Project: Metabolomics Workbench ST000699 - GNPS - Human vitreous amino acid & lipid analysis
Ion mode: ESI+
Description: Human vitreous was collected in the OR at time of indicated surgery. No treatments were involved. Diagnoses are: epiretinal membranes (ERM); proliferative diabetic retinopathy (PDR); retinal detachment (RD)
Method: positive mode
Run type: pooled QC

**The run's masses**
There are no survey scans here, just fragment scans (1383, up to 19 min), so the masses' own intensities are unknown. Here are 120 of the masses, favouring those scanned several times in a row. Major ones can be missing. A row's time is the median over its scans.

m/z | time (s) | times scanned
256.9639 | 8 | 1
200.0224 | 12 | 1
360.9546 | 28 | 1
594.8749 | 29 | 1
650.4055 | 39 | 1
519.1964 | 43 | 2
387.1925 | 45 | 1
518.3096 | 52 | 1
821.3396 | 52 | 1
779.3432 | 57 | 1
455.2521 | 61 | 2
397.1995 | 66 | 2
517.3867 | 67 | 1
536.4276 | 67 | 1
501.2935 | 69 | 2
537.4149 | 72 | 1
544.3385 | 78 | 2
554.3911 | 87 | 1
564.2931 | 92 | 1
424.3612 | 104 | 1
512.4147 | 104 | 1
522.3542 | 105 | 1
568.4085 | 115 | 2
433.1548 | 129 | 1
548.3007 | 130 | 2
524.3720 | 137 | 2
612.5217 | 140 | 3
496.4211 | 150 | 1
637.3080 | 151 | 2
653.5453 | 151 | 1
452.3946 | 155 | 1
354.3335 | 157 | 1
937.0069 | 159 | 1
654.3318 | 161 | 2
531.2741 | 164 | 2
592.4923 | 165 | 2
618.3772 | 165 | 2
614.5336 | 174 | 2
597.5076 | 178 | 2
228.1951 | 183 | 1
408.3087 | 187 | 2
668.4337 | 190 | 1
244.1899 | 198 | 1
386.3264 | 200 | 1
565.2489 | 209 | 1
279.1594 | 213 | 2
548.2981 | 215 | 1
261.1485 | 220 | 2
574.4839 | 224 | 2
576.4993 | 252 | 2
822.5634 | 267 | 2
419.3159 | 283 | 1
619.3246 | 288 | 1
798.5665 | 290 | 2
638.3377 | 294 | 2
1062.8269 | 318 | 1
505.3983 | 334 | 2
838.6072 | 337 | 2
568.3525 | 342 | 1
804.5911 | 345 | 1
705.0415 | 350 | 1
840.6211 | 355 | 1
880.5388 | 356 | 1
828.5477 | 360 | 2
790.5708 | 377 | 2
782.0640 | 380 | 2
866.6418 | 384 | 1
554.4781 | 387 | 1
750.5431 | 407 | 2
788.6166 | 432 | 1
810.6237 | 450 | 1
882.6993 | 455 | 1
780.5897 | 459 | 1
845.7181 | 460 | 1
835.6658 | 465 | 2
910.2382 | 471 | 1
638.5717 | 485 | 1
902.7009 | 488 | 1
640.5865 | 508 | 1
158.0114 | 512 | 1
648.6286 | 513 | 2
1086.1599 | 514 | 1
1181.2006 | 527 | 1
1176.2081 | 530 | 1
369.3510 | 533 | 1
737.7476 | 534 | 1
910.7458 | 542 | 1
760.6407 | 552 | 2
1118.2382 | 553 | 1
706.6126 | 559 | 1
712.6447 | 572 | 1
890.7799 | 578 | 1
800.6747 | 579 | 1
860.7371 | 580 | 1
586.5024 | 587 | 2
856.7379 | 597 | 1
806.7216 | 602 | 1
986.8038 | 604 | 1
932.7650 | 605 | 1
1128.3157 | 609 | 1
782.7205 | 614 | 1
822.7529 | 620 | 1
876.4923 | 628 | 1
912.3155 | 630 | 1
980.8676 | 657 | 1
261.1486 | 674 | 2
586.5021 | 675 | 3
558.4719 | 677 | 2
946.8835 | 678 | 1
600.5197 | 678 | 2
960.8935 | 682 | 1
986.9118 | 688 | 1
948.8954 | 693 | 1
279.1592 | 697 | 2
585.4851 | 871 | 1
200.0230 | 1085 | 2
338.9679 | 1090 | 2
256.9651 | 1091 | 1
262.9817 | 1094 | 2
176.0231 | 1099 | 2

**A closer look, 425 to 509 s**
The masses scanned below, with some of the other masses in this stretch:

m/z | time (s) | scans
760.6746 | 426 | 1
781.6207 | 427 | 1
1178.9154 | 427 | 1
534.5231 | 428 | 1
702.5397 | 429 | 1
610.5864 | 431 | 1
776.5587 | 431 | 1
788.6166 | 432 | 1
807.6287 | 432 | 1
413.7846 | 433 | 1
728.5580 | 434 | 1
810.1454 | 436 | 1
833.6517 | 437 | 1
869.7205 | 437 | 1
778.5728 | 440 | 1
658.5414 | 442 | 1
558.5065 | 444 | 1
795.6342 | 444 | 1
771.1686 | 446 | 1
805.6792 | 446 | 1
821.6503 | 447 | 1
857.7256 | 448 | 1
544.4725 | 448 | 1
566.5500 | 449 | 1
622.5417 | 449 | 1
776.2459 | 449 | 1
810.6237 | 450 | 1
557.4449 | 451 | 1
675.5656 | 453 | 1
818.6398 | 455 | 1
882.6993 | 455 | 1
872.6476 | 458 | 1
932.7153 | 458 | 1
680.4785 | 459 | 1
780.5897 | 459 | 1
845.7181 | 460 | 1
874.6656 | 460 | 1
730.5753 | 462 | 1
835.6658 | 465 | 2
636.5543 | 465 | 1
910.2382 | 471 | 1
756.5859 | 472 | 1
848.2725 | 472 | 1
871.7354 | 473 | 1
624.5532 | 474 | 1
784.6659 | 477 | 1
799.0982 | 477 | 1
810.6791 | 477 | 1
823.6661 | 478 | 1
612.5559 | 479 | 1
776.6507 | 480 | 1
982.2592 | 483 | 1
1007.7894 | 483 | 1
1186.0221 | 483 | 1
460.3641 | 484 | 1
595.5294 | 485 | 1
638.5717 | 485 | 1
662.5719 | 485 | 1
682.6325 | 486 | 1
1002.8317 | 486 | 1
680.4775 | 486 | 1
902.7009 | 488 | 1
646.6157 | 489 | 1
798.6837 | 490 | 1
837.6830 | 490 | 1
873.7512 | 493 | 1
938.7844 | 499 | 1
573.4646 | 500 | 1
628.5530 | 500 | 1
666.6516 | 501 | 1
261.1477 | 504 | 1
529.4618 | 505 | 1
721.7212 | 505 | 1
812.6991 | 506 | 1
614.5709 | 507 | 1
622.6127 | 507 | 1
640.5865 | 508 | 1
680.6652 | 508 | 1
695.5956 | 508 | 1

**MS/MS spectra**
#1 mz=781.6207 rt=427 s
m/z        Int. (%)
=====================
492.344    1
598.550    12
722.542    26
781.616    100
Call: C43H87N2NaO6P+; most likely C43H87N2O6P as [M+Na]+. No structure assigned. Likely class: Sphingolipids.
Peak formulas, by exact mass:
- 781.616 = precursor
- 722.542 = C40H78NNaO6P+ (C3H9N lost)

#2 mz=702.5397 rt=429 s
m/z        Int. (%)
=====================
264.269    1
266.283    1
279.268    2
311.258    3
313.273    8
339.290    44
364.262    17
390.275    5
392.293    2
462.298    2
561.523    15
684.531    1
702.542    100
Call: C39H77NO7P+; most likely C39H76NO7P as [M+H]+. No structure assigned.
Peak formulas, by exact mass:
- 702.542 = precursor
- 561.523 = C37H69O3+ (C2H8NO4P lost)
- 462.298 = C23H45NO6P+
- 390.275 = C20H41NO4P+
- 339.290 = C21H39O3+
- 313.273 = C19H37O3+
- 311.258 = C19H35O3+

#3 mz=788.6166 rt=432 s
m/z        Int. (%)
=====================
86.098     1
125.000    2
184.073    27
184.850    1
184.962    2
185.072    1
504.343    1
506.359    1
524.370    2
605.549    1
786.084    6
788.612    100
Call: PC 36:1, C44H86NO8P, [M+H]+; phosphatidylcholine by its class-specific fragments. Only the total of carbons and double bonds is known.
Peak formulas, by exact mass:
- 788.612 = precursor
- 524.370 = C26H55NO7P+
- 184.073 = C5H15NO4P+
- 125.000 = C2H6O4P+

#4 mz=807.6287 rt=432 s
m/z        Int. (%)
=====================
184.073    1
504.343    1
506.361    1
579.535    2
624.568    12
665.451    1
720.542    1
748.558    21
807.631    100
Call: Lipid SM 40:2;O2 (C45H89N2O6P, [M+Na]+); chains and positions are not fixed.
Peak formulas, by exact mass:
- 807.631 = precursor
- 748.558 = C42H80NNaO6P+ (C3H9N lost)

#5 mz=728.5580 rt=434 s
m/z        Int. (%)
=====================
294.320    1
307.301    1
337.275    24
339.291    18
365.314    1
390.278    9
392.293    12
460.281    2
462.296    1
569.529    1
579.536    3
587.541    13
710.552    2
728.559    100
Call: C41H79NO7P+; most likely C41H78NO7P as [M+H]+. No structure assigned. Likely class: Glycerophospholipids.
Peak formulas, by exact mass:
- 728.559 = precursor
- 710.552 = C41H77NO6P+ (H2O lost)
- 587.541 = C39H71O3+ (C2H8NO4P lost)
- 579.536 = C37H71O4+ (C4H8NO3P lost)
- 462.296 = C23H45NO6P+
- 460.281 = C23H43NO6P+
- 339.291 = C21H39O3+
- 337.275 = C21H37O3+
- 307.301 = C21H39O+

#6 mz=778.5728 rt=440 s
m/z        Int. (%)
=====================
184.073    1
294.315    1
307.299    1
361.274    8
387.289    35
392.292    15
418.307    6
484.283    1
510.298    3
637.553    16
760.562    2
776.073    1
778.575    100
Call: Tentatively the lipid PE O-40:6 (C45H80NO7P, [M+H]+).
Peak formulas, by exact mass:
- 778.575 = precursor
- 760.562 = C45H79NO6P+ (H2O lost)
- 510.298 = C27H45NO6P+
- 418.307 = C22H45NO4P+
- 387.289 = C25H39O3+
- 361.274 = C23H37O3+

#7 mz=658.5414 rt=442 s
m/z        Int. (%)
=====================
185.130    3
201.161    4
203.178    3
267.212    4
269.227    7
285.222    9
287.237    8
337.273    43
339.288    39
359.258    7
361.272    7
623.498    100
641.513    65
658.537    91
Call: The ion is C41H72NO5+. Likely class: Glycerolipids.
Peak formulas, by exact mass:
- 658.537 = precursor
- 641.513 = C41H69O5+ (NH3 lost)
- 361.272 = C23H37O3+
- 359.258 = C23H35O3+
- 339.288 = C21H39O3+
- 337.273 = C21H37O3+
- 287.237 = C20H31O+
- 285.222 = C20H29O+
- 269.227 = C20H29+
- 267.212 = C20H27+

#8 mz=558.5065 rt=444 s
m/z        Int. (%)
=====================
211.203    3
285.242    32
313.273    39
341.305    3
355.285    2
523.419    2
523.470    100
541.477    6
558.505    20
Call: The fragments point to diacylglycerol: DG 14:0_16:0, C33H64O5, [M+NH4]+.
Peak formulas, by exact mass:
- 558.505 = precursor
- 523.470 = C33H63O4+ (H2O + NH3 lost)
- 313.273 = C19H37O3+
- 285.242 = C17H33O3+

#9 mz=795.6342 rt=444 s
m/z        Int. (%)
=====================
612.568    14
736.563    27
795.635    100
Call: C44H89N2NaO6P+; most likely C44H89N2O6P as [M+Na]+. No structure assigned. Likely class: Sphingolipids.
Peak formulas, by exact mass:
- 795.635 = precursor
- 736.563 = C41H80NNaO6P+ (C3H9N lost)

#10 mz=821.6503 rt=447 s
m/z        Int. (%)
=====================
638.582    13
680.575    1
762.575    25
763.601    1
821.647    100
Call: Likely the lipid SM 41:2;O2 (C46H91N2O6P, [M+Na]+).
Peak formulas, by exact mass:
- 821.647 = precursor
- 762.575 = C43H82NNaO6P+ (C3H9N lost)

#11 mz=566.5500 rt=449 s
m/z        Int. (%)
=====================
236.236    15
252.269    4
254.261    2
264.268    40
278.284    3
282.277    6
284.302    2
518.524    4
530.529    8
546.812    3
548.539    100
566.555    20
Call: Lipid: Cer 36:1;O2 (C36H71NO3, [M+H]+).
Peak formulas, by exact mass:
- 566.555 = precursor
- 548.539 = C36H70NO2+ (H2O lost)
- 530.529 = C36H68NO+ (2 H2O lost)
- 282.277 = C18H36NO+
- 264.268 = C18H34N+
- 236.236 = C16H30N+

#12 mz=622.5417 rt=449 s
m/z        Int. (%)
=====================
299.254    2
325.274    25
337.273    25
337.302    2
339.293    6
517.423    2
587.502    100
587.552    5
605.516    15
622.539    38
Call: Fragments are those of a diacylglycerol. Mass fits DG 17:1_18:2, C38H68O5, as [M+NH4]+.
Peak formulas, by exact mass:
- 622.539 = precursor
- 605.516 = C38H69O5+ (NH3 lost)
- 587.502 = C38H67O4+ (H2O + NH3 lost)
- 337.273 = C21H37O3+
- 325.274 = C20H37O3+

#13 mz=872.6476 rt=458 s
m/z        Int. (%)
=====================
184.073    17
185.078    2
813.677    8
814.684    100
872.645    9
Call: Best ion formula, uncertain: C50H92NNaO7P+. Much of the strong signal is not assigned to this ion.

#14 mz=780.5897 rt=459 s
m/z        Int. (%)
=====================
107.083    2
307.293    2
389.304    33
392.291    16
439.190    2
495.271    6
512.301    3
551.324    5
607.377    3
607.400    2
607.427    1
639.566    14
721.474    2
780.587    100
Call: C45H83NO7P+; most likely C45H82NO7P as [M+H]+. No structure assigned. Likely class: Glycerophospholipids. This scan alone may not settle the call.
Peak formulas, by exact mass:
- 780.587 = precursor
- 392.291 = C20H43NO4P+
- 389.304 = C25H41O3+

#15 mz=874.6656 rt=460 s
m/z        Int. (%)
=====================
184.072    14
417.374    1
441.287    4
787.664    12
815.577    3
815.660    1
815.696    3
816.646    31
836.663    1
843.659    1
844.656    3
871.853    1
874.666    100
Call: Best ion formula, uncertain: C52H93NO7P+.
Peak formulas, by exact mass:
- 874.666 = precursor
- 844.656 = C51H91NO6P+ (CH2O lost)
- 816.646 = C50H89O6P+•

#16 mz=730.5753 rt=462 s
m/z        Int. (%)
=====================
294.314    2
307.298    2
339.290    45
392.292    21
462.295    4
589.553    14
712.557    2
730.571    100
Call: Tentatively the lipid PE O-36:2 (C41H80NO7P, [M+H]+).
Peak formulas, by exact mass:
- 730.571 = precursor
- 589.553 = C39H73O3+ (C2H8NO4P lost)
- 339.290 = C21H39O3+
- 307.298 = C21H39O+

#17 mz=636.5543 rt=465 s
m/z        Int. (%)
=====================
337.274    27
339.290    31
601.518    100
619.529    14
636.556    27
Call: Lipid: DG 18:1_18:2 (C39H70O5, [M+NH4]+).
Peak formulas, by exact mass:
- 636.556 = precursor
- 619.529 = C39H71O5+ (NH3 lost)
- 601.518 = C39H69O4+ (H2O + NH3 lost)
- 339.290 = C21H39O3+
- 337.274 = C21H37O3+

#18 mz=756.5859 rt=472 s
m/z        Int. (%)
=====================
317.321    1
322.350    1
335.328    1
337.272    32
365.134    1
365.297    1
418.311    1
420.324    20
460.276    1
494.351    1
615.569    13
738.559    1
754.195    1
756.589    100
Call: C43H83NO7P+; most likely C43H82NO7P as [M+H]+. No structure assigned.
Peak formulas, by exact mass:
- 756.589 = precursor
- 615.569 = C41H75O3+ (C2H8NO4P lost)
- 420.324 = C22H47NO4P+
- 337.272 = C21H37O3+

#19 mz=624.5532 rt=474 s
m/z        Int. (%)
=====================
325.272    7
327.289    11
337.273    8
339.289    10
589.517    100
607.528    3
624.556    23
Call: C38H74NO5+; most likely C38H70O5 as [M+NH4]+. No structure assigned. Likely class: Glycerolipids.
Peak formulas, by exact mass:
- 624.556 = precursor
- 589.517 = C38H69O4+ (H2O + NH3 lost)
- 339.289 = C21H39O3+
- 337.273 = C21H37O3+
- 327.289 = C20H39O3+
- 325.272 = C20H37O3+

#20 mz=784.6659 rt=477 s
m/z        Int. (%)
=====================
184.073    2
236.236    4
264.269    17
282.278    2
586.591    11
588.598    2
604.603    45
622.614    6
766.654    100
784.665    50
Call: C46H90NO8+; most likely C46H89NO8 as [M+H]+. No structure assigned. Likely class: Sphingolipids.
Peak formulas, by exact mass:
- 784.665 = precursor
- 766.654 = C46H88NO7+ (H2O lost)
- 622.614 = C40H80NO3+ (C6H10O5 lost)
- 604.603 = C40H78NO2+ (C6H12O6 lost)
- 586.591 = C40H76NO+ (C6H14O7 lost)
- 264.269 = C18H34N+

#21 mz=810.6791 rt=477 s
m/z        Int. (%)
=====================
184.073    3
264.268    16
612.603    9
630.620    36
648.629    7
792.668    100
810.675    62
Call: [M+H]+ of C48H91NO8. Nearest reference: HexCer 18:1;O2/24:1; the fit is partial.
Peak formulas, by exact mass:
- 810.675 = precursor
- 792.668 = C48H90NO7+ (H2O lost)
- 630.620 = C42H80NO2+ (C6H12O6 lost)
- 264.268 = C18H34N+

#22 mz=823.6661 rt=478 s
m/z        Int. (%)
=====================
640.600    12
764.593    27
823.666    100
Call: Lipid SM 41:1;O2 (C46H93N2O6P, [M+Na]+); chains and positions are not fixed.
Peak formulas, by exact mass:
- 823.666 = precursor
- 764.593 = C43H84NNaO6P+ (C3H9N lost)

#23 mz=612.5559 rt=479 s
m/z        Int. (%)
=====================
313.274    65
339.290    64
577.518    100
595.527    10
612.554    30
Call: Level 3: DG 16:0_18:1 | C37H70O5 | [M+NH4]+.
Peak formulas, by exact mass:
- 612.554 = precursor
- 595.527 = C37H71O5+ (NH3 lost)
- 577.518 = C37H69O4+ (H2O + NH3 lost)
- 339.290 = C21H39O3+
- 313.274 = C19H37O3+

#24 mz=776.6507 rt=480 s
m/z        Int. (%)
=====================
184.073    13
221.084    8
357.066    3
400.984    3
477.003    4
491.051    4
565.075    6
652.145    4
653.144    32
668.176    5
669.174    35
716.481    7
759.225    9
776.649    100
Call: Best ion formula, uncertain: C44H91NO7P+.

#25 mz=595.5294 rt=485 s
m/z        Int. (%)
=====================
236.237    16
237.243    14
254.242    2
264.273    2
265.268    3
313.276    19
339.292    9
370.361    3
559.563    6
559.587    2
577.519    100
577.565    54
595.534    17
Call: Best ion formula, uncertain: C37H71O5+.
Peak formulas, by exact mass:
- 595.534 = precursor
- 577.519 = C37H69O4+ (H2O lost)
- 313.276 = C19H37O3+

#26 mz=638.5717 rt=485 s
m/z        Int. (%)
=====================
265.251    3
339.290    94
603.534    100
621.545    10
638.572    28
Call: Level 3: DG 18:1_18:1 | C39H72O5 | [M+NH4]+.
Peak formulas, by exact mass:
- 638.572 = precursor
- 621.545 = C39H73O5+ (NH3 lost)
- 603.534 = C39H71O4+ (H2O + NH3 lost)
- 339.290 = C21H39O3+

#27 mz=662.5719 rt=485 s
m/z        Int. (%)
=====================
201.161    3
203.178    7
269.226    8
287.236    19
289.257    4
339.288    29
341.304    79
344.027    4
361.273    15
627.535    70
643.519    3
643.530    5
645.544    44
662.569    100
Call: Level 3: DG 38:4 | C41H72O5 | [M+NH4]+.
Peak formulas, by exact mass:
- 662.569 = precursor
- 645.544 = C41H73O5+ (NH3 lost)
- 627.535 = C41H71O4+ (H2O + NH3 lost)
- 361.273 = C23H37O3+
- 341.304 = C21H41O3+
- 339.288 = C21H39O3+
- 287.236 = C20H31O+
- 269.226 = C20H29+

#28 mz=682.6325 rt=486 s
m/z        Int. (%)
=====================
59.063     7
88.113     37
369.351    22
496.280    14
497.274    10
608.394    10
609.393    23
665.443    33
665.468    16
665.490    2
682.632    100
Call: Best ion formula, uncertain: C42H84NO5+.

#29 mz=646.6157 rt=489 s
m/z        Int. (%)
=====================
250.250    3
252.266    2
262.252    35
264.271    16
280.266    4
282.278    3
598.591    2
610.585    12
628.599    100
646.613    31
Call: C42H80NO3+; most likely C42H79NO3 as [M+H]+. No structure assigned. Likely class: Sphingolipids.
Peak formulas, by exact mass:
- 646.613 = precursor
- 628.599 = C42H78NO2+ (H2O lost)
- 264.271 = C18H34N+
- 262.252 = C18H32N+

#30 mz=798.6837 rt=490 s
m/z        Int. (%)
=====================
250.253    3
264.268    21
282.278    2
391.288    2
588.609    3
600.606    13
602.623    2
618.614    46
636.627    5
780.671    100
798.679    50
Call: C47H92NO8+; most likely C47H91NO8 as [M+H]+. No structure assigned.
Peak formulas, by exact mass:
- 798.679 = precursor
- 780.671 = C47H90NO7+ (H2O lost)
- 636.627 = C41H82NO3+ (C6H10O5 lost)
- 618.614 = C45H78+•
- 600.606 = C41H78NO+ (C6H14O7 lost)
- 264.268 = C18H34N+

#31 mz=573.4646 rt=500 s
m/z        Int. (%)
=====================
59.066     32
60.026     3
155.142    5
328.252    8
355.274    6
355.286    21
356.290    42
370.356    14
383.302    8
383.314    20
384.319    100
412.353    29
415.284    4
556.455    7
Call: Best ion formula, uncertain: C35H66KO3+. Another ion of the same compound would help confirm this.

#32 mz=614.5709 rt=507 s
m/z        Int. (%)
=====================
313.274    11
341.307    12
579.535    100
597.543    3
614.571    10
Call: C37H76NO5+; most likely C37H72O5 as [M+NH4]+. No structure assigned. Likely class: Glycerolipids.
Peak formulas, by exact mass:
- 614.571 = precursor
- 579.535 = C37H71O4+ (H2O + NH3 lost)
- 341.307 = C21H41O3+
- 313.274 = C19H37O3+

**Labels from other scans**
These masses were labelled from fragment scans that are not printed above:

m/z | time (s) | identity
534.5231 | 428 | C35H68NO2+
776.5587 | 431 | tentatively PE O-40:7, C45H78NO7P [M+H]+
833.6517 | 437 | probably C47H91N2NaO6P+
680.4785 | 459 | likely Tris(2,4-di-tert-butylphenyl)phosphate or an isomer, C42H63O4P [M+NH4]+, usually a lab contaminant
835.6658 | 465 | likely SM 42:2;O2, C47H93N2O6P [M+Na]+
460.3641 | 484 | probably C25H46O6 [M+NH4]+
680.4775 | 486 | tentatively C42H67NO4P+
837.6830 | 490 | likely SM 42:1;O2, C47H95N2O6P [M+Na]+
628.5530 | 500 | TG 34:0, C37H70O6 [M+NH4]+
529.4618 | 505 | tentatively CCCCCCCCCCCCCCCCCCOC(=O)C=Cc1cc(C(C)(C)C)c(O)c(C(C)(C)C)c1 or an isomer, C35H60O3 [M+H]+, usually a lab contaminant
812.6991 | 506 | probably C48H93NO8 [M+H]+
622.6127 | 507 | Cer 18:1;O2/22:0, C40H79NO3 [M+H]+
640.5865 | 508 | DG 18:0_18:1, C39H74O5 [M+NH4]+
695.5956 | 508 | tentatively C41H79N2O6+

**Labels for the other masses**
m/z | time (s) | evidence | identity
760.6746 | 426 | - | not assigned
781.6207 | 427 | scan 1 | probably C43H87N2O6P [M+Na]+
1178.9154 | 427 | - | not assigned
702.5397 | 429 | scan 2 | probably C39H76NO7P [M+H]+
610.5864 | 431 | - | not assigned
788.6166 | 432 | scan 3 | PC 36:1, C44H86NO8P [M+H]+
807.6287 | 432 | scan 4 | SM 40:2;O2, C45H89N2O6P [M+Na]+
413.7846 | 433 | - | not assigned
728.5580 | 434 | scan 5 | probably C41H78NO7P [M+H]+
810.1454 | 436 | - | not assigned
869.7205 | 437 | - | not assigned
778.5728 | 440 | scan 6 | tentatively PE O-40:6, C45H80NO7P [M+H]+
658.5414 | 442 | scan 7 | C41H72NO5+
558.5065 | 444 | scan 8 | DG 14:0_16:0, C33H64O5 [M+NH4]+
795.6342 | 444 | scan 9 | probably C44H89N2O6P [M+Na]+
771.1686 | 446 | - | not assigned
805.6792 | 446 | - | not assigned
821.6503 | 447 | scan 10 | likely SM 41:2;O2, C46H91N2O6P [M+Na]+
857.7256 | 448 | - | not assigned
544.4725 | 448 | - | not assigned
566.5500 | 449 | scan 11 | Cer 36:1;O2, C36H71NO3 [M+H]+
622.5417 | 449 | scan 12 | DG 17:1_18:2, C38H68O5 [M+NH4]+
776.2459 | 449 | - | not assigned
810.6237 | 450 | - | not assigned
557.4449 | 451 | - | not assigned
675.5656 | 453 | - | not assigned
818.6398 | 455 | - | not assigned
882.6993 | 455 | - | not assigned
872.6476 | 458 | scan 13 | tentatively C50H92NNaO7P+ (the spectrum may be mixed)
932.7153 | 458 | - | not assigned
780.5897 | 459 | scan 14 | probably C45H82NO7P [M+H]+
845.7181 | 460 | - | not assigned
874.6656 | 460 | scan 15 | tentatively C52H93NO7P+
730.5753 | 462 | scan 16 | tentatively PE O-36:2, C41H80NO7P [M+H]+
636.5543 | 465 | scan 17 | DG 18:1_18:2, C39H70O5 [M+NH4]+
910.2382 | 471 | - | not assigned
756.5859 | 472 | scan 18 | probably C43H82NO7P [M+H]+
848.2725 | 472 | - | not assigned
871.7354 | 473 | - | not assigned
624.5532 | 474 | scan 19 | probably C38H70O5 [M+NH4]+
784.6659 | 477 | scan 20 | probably C46H89NO8 [M+H]+
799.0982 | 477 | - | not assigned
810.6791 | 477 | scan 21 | tentatively HexCer 18:1;O2/24:1 or an isomer, C48H91NO8 [M+H]+
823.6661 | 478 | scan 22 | SM 41:1;O2, C46H93N2O6P [M+Na]+
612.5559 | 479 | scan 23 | DG 16:0_18:1, C37H70O5 [M+NH4]+
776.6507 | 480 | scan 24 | tentatively C44H91NO7P+
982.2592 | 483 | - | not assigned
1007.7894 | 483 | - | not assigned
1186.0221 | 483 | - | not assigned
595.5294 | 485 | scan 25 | tentatively C37H71O5+
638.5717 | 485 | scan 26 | DG 18:1_18:1, C39H72O5 [M+NH4]+
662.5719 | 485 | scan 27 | DG 38:4, C41H72O5 [M+NH4]+
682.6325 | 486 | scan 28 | tentatively C42H84NO5+
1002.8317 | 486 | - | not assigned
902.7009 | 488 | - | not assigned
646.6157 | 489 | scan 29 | probably C42H79NO3 [M+H]+
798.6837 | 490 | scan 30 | probably C47H91NO8 [M+H]+
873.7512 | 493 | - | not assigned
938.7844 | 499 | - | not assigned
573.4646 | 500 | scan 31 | tentatively C35H66KO3+
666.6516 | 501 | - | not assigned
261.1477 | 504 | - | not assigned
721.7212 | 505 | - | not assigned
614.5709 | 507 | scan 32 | probably C37H72O5 [M+NH4]+
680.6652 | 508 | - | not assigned